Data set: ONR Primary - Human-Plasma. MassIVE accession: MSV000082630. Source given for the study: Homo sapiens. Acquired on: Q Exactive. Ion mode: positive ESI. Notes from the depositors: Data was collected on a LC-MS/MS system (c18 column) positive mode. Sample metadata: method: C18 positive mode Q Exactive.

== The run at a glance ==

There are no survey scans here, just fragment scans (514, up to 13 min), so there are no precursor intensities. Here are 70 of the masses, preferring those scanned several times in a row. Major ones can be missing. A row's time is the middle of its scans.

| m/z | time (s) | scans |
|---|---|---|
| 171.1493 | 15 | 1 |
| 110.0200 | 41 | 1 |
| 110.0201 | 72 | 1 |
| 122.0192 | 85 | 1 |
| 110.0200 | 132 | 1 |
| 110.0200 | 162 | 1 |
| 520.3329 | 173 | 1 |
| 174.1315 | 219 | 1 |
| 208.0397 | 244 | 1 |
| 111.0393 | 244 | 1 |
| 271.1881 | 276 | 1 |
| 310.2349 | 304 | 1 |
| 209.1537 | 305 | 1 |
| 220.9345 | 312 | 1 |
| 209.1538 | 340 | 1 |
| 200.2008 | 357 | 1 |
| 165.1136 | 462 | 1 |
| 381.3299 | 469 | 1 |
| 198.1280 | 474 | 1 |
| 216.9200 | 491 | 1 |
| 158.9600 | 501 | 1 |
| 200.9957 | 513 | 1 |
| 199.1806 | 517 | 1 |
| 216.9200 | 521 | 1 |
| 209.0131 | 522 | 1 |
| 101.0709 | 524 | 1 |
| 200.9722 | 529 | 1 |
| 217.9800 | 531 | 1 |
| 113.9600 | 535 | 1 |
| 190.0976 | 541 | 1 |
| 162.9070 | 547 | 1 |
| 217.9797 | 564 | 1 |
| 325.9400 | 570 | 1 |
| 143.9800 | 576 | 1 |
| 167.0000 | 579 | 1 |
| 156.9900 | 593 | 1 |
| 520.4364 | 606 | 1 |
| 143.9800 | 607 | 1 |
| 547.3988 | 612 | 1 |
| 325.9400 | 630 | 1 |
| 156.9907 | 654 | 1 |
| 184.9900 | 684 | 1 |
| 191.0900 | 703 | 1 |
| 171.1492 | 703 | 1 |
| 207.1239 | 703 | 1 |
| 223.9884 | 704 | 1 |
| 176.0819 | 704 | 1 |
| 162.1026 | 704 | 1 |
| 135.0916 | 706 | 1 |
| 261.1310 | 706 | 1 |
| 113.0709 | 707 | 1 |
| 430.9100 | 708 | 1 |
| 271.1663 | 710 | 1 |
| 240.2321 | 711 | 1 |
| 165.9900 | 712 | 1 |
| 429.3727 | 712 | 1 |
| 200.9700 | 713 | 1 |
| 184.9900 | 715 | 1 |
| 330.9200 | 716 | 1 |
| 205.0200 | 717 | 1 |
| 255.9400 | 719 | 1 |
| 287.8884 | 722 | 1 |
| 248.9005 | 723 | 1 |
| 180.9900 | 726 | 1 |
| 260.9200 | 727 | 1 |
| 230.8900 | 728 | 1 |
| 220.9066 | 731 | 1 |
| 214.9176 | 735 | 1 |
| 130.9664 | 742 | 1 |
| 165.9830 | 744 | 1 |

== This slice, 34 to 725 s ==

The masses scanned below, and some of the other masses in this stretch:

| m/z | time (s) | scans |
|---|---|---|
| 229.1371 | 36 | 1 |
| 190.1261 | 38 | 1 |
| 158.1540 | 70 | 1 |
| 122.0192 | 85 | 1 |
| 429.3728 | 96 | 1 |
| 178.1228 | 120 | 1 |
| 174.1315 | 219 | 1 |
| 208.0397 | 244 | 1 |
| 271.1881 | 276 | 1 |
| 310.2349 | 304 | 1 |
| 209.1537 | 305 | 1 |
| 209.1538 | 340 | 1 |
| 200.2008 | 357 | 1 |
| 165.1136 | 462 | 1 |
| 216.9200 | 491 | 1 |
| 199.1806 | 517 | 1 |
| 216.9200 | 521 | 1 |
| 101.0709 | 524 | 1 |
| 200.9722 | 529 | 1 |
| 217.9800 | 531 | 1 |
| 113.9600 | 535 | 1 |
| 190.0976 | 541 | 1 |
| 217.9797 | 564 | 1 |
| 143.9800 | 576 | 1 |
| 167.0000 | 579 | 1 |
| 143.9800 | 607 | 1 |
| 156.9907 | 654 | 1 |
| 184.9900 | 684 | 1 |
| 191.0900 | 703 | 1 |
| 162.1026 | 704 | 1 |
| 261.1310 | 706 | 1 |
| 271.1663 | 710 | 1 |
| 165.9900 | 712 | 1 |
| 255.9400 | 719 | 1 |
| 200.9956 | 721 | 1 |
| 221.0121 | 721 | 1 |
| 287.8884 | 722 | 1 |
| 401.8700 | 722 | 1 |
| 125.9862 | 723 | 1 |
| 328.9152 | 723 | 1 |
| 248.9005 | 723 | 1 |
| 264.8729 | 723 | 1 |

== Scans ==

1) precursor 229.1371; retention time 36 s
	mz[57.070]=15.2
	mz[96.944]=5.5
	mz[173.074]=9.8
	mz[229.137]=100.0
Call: Ion formula probably C11H21N2OS+.
Peaks: m/z 57.070 C4H9+ | m/z 173.074 C7H13N2OS+ (C4H8 lost) | m/z 229.137 C11H21N2OS+ (precursor)
Ranked candidates for C11H20N2OS [M+H]+: 5-butyl-2-tert-butylimino-1,3-thiazolidin-4-one, CCCCC1SC(=NC(C)(C)C)NC1=O, p=0.26 | other, p=0.74

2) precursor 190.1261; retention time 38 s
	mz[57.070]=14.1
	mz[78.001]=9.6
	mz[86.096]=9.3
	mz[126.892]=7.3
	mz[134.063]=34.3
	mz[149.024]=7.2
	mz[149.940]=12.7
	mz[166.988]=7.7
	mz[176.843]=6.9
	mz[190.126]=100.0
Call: Ion formula probably C9H20NOS+. The call may need more than this one scan.
Peaks: m/z 57.070 C4H9+ | m/z 78.001 CH4NOS+ | m/z 86.096 C5H12N+ | m/z 134.063 C5H12NOS+ (C4H8 lost) | m/z 190.126 C9H20NOS+ (precursor)

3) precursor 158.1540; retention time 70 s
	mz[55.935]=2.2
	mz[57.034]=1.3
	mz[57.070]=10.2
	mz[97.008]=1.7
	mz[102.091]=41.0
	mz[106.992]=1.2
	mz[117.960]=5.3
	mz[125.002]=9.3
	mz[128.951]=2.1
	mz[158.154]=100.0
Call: C9H20NO+; most likely C9H19NO as [M+H]+. No structure assigned.
Peaks: m/z 57.070 C4H9+ | m/z 102.091 C5H12NO+ (C4H8 lost) | m/z 158.154 C9H20NO+ (precursor)

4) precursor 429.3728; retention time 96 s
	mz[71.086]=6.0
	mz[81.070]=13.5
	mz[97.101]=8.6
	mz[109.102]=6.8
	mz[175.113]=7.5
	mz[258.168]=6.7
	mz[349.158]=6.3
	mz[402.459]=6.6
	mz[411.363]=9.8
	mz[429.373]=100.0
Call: Composition C29H49O2+; not identified further.
Peaks: m/z 71.086 C5H11+ | m/z 81.070 C6H9+ | m/z 97.101 C7H13+ | m/z 109.102 C8H13+ | m/z 411.363 C29H47O+ (H2O lost) | m/z 429.373 C29H49O2+ (precursor)

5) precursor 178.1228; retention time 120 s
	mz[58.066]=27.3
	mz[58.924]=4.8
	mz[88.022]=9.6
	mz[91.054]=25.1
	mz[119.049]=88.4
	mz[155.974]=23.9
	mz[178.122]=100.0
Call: Composition C11H16NO+; not identified further.
Peaks: m/z 58.066 C3H8N+ | m/z 91.054 C7H7+ (C4H9NO lost) | m/z 119.049 C8H7O+ (C3H9N lost) | m/z 178.122 C11H16NO+ (precursor)
Ranked candidates for C11H16NO [M]+: (3-formylphenyl)methyl-trimethylazanium, C[N+](C)(C)Cc1cccc(C=O)c1, p=0.34 | (2-formylphenyl)methyl-trimethylazanium, C[N+](C)(C)Cc1ccccc1C=O, p=0.27 | trimethyl(phenacyl)azanium, C[N+](C)(C)CC(=O)c1ccccc1, p=0.16 | (4-formylphenyl)methyl-trimethylazanium, C[N+](C)(C)Cc1ccc(C=O)cc1, p=0.04 | other, p=0.19

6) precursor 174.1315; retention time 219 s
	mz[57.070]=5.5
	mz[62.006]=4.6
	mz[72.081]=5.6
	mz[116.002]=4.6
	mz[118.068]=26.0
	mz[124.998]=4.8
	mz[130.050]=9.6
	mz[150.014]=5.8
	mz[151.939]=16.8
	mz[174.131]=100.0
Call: Losses from the precursor: C4H8 to 118.068.

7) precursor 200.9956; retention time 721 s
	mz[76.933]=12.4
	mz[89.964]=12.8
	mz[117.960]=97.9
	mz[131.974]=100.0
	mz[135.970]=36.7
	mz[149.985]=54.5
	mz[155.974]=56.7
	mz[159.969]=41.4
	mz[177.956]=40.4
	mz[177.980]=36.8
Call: Likely inorganic or metal-containing ion.

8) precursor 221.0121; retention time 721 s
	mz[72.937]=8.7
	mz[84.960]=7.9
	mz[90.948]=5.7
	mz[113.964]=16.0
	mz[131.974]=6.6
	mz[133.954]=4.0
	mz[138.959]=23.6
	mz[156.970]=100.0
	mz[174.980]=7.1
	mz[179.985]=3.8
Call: Likely inorganic or metal-containing ion.

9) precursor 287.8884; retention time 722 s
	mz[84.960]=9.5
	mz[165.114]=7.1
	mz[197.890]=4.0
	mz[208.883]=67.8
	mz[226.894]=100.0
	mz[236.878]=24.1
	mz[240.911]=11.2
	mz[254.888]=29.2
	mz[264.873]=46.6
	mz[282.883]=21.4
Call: Likely inorganic or metal-containing ion.

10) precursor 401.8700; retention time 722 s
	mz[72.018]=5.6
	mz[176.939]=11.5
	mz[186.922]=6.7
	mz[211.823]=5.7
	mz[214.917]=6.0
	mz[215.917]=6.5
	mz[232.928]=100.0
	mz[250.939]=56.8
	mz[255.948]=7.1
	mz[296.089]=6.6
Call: Likely inorganic or metal-containing ion.

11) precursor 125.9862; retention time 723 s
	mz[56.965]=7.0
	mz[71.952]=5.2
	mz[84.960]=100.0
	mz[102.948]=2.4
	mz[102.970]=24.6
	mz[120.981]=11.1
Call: Likely calcium adduct ion: CaC3H4NO2+.

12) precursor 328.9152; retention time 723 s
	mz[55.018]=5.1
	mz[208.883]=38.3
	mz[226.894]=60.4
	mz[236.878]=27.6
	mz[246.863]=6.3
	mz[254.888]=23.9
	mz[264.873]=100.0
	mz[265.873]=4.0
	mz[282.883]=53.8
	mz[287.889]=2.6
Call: Likely inorganic or metal-containing ion.

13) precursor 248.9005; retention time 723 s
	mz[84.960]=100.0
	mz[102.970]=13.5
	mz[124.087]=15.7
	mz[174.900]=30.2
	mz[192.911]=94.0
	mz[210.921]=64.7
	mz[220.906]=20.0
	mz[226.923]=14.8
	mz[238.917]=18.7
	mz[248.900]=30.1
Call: Likely inorganic or metal-containing ion.

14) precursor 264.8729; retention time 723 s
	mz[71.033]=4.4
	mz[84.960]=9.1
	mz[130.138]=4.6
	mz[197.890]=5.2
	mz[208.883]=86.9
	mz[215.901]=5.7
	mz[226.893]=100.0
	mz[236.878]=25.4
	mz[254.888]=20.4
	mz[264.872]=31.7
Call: Likely inorganic or metal-containing ion.

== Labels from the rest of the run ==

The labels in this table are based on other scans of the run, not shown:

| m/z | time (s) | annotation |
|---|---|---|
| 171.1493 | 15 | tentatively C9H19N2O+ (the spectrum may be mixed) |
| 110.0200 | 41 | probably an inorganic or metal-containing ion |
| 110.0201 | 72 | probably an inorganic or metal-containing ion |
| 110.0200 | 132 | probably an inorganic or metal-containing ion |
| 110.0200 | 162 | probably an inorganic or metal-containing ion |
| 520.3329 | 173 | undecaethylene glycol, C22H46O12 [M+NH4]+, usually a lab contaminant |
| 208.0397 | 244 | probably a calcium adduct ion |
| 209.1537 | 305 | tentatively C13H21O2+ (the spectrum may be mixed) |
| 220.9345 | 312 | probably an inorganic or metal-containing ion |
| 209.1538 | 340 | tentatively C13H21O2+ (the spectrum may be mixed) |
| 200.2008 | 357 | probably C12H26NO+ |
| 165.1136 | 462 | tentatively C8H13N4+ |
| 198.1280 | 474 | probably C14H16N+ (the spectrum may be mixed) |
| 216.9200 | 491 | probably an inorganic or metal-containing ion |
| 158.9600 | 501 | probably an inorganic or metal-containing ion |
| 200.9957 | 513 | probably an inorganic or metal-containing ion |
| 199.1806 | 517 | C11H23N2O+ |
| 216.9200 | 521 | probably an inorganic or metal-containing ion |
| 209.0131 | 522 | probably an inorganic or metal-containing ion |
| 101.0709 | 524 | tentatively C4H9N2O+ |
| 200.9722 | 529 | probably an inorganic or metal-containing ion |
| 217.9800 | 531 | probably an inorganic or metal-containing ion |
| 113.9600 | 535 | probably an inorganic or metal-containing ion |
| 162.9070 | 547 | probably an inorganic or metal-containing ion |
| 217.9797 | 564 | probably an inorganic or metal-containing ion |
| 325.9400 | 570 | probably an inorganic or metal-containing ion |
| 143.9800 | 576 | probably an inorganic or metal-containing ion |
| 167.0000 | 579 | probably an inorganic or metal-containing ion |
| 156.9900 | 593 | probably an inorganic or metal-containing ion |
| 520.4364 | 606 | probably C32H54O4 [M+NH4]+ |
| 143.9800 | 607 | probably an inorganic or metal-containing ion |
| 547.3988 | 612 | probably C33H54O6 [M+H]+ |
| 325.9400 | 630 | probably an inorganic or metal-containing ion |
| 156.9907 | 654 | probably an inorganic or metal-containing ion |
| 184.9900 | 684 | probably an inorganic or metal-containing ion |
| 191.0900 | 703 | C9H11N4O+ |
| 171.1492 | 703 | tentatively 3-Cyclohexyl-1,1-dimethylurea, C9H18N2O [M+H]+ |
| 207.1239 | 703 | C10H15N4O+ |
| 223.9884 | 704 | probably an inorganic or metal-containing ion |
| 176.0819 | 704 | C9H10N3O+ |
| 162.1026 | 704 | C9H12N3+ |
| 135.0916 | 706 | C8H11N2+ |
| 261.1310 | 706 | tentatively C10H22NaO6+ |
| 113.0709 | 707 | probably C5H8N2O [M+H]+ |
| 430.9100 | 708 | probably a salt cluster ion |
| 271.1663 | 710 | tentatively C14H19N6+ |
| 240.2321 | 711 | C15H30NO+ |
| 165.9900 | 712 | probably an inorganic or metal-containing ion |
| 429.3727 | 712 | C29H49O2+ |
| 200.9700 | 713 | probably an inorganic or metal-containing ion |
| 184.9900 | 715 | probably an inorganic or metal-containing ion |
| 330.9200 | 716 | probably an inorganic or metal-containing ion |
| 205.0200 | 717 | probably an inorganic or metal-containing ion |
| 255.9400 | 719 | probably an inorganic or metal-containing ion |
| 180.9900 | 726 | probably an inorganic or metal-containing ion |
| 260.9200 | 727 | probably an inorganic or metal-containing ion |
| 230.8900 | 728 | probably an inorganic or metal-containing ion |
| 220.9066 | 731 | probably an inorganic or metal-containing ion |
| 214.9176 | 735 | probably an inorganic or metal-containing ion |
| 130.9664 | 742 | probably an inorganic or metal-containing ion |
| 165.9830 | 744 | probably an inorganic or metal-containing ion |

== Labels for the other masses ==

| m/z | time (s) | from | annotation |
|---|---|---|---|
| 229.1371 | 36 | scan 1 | tentatively C11H21N2OS+ |
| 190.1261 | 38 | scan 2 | tentatively C9H20NOS+ |
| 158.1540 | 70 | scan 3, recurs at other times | probably C9H19NO [M+H]+ (perhaps background, or a peak's tail) |
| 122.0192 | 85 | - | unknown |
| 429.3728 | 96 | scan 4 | C29H49O2+ |
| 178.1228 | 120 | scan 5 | C11H16NO+ |
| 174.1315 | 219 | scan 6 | unknown |
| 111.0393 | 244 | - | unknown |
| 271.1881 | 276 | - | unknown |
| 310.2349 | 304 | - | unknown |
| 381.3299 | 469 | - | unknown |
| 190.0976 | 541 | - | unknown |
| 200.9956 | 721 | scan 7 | probably an inorganic or metal-containing ion |
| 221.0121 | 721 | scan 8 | probably an inorganic or metal-containing ion |
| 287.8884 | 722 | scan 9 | probably an inorganic or metal-containing ion |
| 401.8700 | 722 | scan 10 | probably an inorganic or metal-containing ion |
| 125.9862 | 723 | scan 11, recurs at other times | probably a calcium adduct ion (perhaps background, or a peak's tail) |
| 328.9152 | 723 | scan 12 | probably an inorganic or metal-containing ion |
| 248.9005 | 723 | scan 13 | probably an inorganic or metal-containing ion |
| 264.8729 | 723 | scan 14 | probably an inorganic or metal-containing ion |